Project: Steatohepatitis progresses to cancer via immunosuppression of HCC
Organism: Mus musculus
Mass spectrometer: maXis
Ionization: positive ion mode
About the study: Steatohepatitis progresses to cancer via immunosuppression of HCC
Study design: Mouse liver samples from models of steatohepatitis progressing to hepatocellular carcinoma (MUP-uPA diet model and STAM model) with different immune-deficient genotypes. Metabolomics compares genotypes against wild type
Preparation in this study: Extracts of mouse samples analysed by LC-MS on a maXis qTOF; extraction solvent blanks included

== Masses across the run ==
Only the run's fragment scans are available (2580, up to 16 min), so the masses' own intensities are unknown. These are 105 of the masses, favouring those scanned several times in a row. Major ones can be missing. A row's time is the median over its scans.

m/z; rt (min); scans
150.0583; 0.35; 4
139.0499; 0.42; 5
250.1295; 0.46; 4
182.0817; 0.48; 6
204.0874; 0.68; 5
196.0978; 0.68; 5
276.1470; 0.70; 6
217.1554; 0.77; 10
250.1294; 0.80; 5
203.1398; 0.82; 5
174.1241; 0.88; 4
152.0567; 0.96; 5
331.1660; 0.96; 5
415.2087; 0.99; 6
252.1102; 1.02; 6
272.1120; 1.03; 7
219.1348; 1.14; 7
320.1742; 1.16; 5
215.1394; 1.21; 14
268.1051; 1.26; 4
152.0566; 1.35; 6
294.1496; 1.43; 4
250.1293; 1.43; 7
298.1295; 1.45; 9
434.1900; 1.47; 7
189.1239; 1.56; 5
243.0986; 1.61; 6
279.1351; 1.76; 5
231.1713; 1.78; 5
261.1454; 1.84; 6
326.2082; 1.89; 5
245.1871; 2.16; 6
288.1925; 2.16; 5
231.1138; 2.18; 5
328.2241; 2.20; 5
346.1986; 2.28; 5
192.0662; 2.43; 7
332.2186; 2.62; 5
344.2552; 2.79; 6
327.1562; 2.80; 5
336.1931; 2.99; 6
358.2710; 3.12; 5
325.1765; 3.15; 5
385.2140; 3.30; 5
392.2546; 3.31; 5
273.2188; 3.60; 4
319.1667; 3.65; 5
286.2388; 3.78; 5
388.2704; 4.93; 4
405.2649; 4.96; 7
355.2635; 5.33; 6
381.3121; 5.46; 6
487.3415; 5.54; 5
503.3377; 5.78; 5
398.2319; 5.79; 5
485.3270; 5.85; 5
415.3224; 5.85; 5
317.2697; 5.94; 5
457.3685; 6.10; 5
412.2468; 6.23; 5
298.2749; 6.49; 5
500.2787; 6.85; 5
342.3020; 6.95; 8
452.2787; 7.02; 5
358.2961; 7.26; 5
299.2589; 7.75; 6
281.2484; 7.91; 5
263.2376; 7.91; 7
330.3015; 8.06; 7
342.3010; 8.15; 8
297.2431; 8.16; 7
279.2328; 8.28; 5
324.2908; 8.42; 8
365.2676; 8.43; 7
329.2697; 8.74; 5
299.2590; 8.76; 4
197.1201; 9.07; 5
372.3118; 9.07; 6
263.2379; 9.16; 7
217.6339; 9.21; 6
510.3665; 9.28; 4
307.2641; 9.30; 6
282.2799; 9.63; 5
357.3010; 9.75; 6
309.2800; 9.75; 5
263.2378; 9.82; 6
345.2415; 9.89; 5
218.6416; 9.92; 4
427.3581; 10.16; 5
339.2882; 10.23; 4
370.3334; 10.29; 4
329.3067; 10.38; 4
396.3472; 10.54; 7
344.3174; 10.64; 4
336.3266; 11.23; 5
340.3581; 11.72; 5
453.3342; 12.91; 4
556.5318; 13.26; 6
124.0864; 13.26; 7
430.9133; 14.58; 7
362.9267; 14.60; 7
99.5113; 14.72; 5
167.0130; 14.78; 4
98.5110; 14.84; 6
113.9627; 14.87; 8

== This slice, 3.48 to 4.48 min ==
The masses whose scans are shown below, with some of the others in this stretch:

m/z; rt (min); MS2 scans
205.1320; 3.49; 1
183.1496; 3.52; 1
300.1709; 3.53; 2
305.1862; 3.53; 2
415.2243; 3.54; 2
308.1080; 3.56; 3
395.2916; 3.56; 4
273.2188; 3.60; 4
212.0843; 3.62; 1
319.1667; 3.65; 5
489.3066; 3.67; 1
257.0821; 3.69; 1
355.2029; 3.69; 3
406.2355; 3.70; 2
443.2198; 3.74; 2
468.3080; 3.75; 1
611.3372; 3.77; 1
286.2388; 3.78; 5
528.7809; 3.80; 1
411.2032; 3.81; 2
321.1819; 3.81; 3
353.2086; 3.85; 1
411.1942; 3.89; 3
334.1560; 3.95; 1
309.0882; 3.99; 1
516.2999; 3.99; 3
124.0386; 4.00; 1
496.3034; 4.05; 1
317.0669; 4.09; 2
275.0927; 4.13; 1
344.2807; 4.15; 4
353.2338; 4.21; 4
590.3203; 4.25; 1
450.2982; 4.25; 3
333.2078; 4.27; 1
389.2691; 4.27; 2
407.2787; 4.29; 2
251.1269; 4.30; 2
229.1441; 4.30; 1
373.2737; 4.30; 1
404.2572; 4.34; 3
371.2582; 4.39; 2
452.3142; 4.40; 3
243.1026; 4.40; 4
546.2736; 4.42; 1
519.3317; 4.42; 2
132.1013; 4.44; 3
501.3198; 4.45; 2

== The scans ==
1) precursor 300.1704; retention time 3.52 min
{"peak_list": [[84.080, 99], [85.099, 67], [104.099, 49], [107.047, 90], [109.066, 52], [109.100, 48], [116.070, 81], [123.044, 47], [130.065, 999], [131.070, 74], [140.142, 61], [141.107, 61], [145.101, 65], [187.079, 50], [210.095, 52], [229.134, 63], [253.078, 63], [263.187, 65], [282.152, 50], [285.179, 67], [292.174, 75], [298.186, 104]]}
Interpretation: C17H22N3O2+; most likely C17H21N3O2 as [M+H]+. No structure assigned. Estimated probability 0.82.
Peaks:
- 109.100 = C8H13+
- 116.070 = C5H10NO2+
- 123.044 = C7H7O2+
- 130.065 = C9H8N+
- 145.101 = C11H13+
- 229.134 = C14H17N2O+ loss of C3H5NO

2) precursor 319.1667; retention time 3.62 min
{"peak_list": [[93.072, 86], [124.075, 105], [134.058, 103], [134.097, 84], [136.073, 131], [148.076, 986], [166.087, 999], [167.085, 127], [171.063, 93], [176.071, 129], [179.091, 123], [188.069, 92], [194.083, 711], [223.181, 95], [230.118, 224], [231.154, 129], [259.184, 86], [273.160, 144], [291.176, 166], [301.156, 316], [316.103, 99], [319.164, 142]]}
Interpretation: C17H23N2O4+; most likely C17H22N2O4 as [M+H]+. No structure assigned. Estimated probability 0.90.
Peaks:
- 124.075 = C7H10NO+
- 134.097 = C9H12N+
- 148.076 = C9H10NO+
- 166.087 = C9H12NO2+
- 167.085 = C13H11+
- 176.071 = C10H10NO2+
- 230.118 = C14H16NO2+ loss of C3H7NO2
- 273.160 = C16H21N2O2+ loss of CH2O2
- 301.156 = C17H21N2O3+ loss of H2O
- 319.164 = precursor

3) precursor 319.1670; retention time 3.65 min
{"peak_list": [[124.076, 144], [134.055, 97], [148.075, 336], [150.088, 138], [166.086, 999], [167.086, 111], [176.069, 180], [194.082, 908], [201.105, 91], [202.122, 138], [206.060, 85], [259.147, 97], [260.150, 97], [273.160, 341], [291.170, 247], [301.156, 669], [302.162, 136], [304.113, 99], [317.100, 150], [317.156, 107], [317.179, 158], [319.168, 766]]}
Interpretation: C17H23N2O4+; most likely C17H22N2O4 as [M+H]+. No structure assigned. Estimated probability 0.91.
Peaks:
- 124.076 = C7H10NO+
- 166.086 = C9H12NO2+
- 167.086 = C13H11+
- 194.082 = C10H12NO3+
- 202.122 = C13H16NO+
- 206.060 = C14H8NO+
- 273.160 = C16H21N2O2+ loss of CH2O2
- 291.170 = C16H23N2O3+ loss of CO
- 301.156 = C17H21N2O3+ loss of H2O
- 319.168 = precursor

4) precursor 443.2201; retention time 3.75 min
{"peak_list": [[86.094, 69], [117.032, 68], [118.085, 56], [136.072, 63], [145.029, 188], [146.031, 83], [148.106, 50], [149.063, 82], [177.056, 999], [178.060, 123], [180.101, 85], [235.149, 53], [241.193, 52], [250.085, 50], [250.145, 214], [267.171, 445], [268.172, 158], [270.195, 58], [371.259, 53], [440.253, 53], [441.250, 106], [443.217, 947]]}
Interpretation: Ion formula C24H31N2O6+; adduct and structure open. Estimated probability 0.95. Likely class: Cinnamic acids and derivatives.
Peaks:
- 118.085 = C5H12NO2+
- 145.029 = C9H5O2+
- 177.056 = C10H9O3+
- 180.101 = C10H14NO2+
- 235.149 = C18H19+
- 250.085 = C16H12NO2+
- 250.145 = C14H20NO3+
- 267.171 = C14H23N2O3+
- 443.217 = precursor

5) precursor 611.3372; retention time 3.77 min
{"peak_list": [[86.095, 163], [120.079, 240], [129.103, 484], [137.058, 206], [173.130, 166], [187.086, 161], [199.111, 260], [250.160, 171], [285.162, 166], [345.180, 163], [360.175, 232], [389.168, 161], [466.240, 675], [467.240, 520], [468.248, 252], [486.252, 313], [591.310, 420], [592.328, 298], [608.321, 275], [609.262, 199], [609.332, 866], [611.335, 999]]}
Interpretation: Tentative composition C33H45N4O7+. What was isolated is the M+2 isotope of that ion. Estimated probability 0.61.

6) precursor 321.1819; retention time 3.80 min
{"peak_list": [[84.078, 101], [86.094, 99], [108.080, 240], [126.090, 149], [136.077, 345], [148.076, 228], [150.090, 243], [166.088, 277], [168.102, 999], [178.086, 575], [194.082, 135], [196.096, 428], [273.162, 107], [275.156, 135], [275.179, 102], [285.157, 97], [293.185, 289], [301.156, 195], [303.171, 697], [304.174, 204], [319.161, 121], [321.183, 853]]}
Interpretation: C17H25N2O4+; most likely C17H24N2O4 as [M+H]+. No structure assigned. Estimated probability 0.94.
Peaks:
- 108.080 = C7H10N+
- 136.077 = C8H10NO+
- 148.076 = C9H10NO+
- 168.102 = C9H14NO2+
- 178.086 = C10H12NO2+
- 194.082 = C10H12NO3+
- 196.096 = C10H14NO3+
- 293.185 = C16H25N2O3+ loss of CO
- 303.171 = C17H23N2O3+ loss of H2O
- 321.183 = precursor

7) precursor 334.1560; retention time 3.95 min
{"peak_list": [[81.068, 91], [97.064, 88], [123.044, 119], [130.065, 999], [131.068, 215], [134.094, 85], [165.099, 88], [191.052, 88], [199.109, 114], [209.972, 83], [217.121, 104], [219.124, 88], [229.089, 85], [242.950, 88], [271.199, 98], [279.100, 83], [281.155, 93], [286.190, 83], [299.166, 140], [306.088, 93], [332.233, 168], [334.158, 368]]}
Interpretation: Tentative composition C20H20N3O2+. Estimated probability 0.61.
Peaks:
- 123.044 = C7H7O2+
- 130.065 = C9H8N+
- 217.121 = C12H15N3O+•
- 334.158 = precursor

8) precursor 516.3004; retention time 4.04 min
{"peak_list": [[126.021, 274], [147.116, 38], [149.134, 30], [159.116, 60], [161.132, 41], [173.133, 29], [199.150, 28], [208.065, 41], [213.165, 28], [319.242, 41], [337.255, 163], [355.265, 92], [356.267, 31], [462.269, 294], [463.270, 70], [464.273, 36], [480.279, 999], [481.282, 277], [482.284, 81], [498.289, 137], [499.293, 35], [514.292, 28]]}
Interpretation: C26H45NO7S, [M+H]+: taurohyocholic acid or an isomer (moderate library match). CC(CCC(=O)NCCS(=O)(=O)O)C1CCC2C3C(O)C(O)C4CC(O)CCC4(C)C3CCC12C. Compound class: Steroids and steroid derivatives.
Peaks:
- 126.021 = C2H8NO3S+
- 319.242 = C24H31+
- 462.269 = C26H40NO4S+ loss of 3 H2O
- 480.279 = C26H42NO5S+ loss of 2 H2O
- 498.289 = C26H44NO6S+ loss of H2O

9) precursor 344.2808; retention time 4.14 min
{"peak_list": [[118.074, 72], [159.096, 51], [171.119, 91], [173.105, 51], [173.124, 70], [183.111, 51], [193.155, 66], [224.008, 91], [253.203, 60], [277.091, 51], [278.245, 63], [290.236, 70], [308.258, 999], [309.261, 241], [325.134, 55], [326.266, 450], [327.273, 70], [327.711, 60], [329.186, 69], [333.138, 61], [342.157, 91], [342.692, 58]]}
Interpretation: Ion formula C19H38NO4+; adduct and structure open. Estimated probability 0.98.
Peaks:
- 308.258 = C19H34NO2+ loss of 2 H2O

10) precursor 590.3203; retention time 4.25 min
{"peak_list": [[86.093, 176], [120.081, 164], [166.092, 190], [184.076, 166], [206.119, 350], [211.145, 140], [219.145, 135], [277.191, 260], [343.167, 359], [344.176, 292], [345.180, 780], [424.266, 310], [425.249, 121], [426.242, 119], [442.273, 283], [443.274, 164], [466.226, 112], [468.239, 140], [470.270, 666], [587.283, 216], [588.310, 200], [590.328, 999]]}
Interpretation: Low-mass fragments fit 120.081 C8H10N+. Possible markers: 120.081 (phenylalanine immonium).

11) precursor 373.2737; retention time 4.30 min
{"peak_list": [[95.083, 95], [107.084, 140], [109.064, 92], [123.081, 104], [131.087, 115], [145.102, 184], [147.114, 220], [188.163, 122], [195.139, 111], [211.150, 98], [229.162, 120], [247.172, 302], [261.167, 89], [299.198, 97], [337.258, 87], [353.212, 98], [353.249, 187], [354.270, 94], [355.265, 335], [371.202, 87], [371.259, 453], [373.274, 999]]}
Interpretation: Tentative composition C24H37O3+.

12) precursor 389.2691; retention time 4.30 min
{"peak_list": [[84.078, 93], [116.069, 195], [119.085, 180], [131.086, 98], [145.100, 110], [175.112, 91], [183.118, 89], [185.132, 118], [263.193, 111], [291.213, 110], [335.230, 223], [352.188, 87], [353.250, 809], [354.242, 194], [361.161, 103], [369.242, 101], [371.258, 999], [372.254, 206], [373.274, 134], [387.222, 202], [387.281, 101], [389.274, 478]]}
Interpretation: C24H37O4+; most likely C24H36O4 as [M+H]+. No structure assigned.

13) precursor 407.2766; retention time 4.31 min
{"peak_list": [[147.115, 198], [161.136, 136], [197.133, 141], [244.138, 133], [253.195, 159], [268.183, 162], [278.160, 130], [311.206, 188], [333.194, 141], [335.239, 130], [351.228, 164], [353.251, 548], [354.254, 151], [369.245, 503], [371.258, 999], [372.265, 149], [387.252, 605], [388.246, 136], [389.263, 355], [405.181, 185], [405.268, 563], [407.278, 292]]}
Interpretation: Neutral losses: H2O to 389.263.

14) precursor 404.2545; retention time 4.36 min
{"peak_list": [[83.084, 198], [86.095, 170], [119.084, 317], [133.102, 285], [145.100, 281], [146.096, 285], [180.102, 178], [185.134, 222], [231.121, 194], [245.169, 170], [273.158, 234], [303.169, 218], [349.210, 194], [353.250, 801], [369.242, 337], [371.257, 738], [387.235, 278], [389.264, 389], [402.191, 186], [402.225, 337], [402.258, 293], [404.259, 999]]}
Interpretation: Low-mass fragments fit 146.096 C10H12N+, 133.102 C10H13+, 86.095 C5H12N+. Possible markers: 86.095 (leucine or isoleucine immonium).

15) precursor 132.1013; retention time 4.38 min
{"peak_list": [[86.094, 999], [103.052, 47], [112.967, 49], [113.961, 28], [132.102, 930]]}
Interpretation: Tentative composition C6H14NO2+.

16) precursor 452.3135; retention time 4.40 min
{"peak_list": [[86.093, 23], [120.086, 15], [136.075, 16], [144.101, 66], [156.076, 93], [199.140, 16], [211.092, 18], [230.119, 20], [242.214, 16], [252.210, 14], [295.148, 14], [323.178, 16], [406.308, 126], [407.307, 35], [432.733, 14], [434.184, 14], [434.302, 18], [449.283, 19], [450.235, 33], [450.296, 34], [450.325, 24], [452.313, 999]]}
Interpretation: Tentative composition C24H42N3O5+. Estimated probability 0.54.
Peaks:
- 136.075 = C8H10NO+
- 144.101 = C7H14NO2+
- 156.076 = C6H10N3O2+
- 230.119 = C14H16NO2+
- 406.308 = C23H40N3O3+ loss of CH2O2
- 434.302 = C24H40N3O4+ loss of H2O
- 452.313 = precursor

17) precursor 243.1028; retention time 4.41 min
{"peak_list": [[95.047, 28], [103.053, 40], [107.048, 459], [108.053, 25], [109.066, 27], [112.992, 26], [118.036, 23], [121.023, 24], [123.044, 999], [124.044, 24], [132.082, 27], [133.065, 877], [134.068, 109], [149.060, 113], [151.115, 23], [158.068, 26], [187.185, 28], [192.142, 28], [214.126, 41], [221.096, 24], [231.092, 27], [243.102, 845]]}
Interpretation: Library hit: Equol; C15H14O3; [M+H]+; C1(c2ccc(O)cc2)COc2cc(O)ccc2C1. Isomers are not excluded. Compound class: Phenylpropanoids and polyketides / Isoflavonoids.
Peaks:
- 107.048 = C7H7O+ hydroxybenzyl
- 123.044 = C7H7O2+
- 133.065 = C9H9O+
- 149.060 = C9H9O2+ loss of C6H6O
- 243.102 = precursor

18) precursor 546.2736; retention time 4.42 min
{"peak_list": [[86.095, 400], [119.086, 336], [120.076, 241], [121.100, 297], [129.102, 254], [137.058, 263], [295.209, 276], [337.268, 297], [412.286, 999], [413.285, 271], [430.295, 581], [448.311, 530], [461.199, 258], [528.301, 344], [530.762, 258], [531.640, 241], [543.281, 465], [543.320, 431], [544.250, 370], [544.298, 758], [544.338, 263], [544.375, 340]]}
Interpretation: Tentative composition C26H44NO9S+. A better scan would help confirm this.

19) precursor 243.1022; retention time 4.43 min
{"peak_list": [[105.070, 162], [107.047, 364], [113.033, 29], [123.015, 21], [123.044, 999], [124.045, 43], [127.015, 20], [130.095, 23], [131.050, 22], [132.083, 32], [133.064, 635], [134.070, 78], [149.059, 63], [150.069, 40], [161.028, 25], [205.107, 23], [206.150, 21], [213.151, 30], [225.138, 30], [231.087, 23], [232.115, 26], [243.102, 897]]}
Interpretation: C15H15O3+; most likely C15H14O3 as [M+H]+. No structure assigned. A better scan would help confirm this. Estimated probability 0.79.
Candidates for C15H14O3 [M+H]+, with the chance of each:
- Equol, Oc1ccc(C2COc3cc(O)ccc3C2)cc1 (19%)
- 2-(2-hydroxyphenyl)-3,4-dihydro-2H-chromen-7-ol, Oc1ccc2c(c1)OC(c1ccccc1O)CC2 (3%)
- other (78%)
Peaks:
- 105.070 = C8H9+
- 123.044 = C7H7O2+
- 133.064 = C9H9O+
- 149.059 = C9H9O2+ loss of C6H6O
- 243.102 = precursor

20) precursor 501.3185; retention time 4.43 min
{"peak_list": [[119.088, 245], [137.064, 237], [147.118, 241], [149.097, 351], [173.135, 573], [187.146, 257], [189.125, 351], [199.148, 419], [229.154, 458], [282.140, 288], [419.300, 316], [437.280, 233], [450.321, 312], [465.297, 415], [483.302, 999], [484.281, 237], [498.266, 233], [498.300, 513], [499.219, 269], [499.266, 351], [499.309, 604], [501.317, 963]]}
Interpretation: Tentative composition C30H45O6+. A better scan would help confirm this.

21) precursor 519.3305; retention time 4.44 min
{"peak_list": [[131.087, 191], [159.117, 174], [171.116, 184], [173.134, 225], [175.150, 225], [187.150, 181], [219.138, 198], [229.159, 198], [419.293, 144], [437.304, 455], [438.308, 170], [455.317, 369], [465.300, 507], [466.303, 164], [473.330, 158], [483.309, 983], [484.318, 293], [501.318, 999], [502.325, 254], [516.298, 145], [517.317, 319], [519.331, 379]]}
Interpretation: Neutral losses: H2O to 501.318, 2 H2O to 483.309, 3 H2O to 465.300. Low-mass fragments fit 173.134 C13H17+, 159.117 C12H15+.

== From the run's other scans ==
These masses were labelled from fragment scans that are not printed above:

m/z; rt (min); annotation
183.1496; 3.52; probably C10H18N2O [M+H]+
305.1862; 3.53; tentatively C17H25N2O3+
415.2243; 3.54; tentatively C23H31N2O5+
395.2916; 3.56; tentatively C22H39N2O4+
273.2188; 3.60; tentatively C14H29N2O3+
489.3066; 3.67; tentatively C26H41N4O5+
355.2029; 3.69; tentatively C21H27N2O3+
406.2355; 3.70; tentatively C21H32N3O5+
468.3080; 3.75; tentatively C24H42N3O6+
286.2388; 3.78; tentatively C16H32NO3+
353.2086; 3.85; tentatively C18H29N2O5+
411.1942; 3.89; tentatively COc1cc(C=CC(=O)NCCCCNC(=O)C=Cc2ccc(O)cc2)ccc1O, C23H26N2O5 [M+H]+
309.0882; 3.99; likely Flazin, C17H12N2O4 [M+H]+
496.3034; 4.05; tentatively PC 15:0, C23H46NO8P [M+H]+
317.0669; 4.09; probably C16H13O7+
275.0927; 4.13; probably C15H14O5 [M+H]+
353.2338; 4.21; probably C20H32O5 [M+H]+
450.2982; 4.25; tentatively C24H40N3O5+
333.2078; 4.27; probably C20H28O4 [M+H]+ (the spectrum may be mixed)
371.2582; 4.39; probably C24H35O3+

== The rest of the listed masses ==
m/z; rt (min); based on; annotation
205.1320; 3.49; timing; probably [M+Na]+ of the molecule that gives 183.1496 (C10H18N2O)
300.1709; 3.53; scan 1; probably C17H21N3O2 [M+H]+
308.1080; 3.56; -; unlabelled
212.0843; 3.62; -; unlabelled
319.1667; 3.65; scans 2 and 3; probably C17H22N2O4 [M+H]+
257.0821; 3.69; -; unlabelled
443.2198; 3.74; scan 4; C24H31N2O6+
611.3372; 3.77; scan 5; perhaps an isotope peak of C33H45N4O7+
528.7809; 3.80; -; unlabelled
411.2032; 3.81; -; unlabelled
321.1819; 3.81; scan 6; probably C17H24N2O4 [M+H]+
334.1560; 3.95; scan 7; tentatively C20H20N3O2+
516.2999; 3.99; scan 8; tentatively taurohyocholic acid or an isomer, C26H45NO7S [M+H]+
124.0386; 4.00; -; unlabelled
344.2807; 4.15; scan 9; C19H38NO4+
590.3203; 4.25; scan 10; unlabelled
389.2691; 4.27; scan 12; probably C24H36O4 [M+H]+
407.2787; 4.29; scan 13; unlabelled
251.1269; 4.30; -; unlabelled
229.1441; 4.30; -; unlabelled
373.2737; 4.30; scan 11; tentatively C24H37O3+
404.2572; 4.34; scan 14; unlabelled
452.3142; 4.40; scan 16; tentatively C24H42N3O5+
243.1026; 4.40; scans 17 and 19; putatively Equol, C15H14O3 [M+H]+
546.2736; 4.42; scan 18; tentatively C26H44NO9S+
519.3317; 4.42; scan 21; unlabelled
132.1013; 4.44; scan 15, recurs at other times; tentatively C6H14NO2+ (perhaps background, or a peak's tail)
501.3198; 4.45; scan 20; tentatively C30H45O6+

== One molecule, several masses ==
- At 3.52 min, 2 masses probably come from one molecule, C10H18N2O: 183.1496 [M+H]+ and 205.1320 [M+Na]+.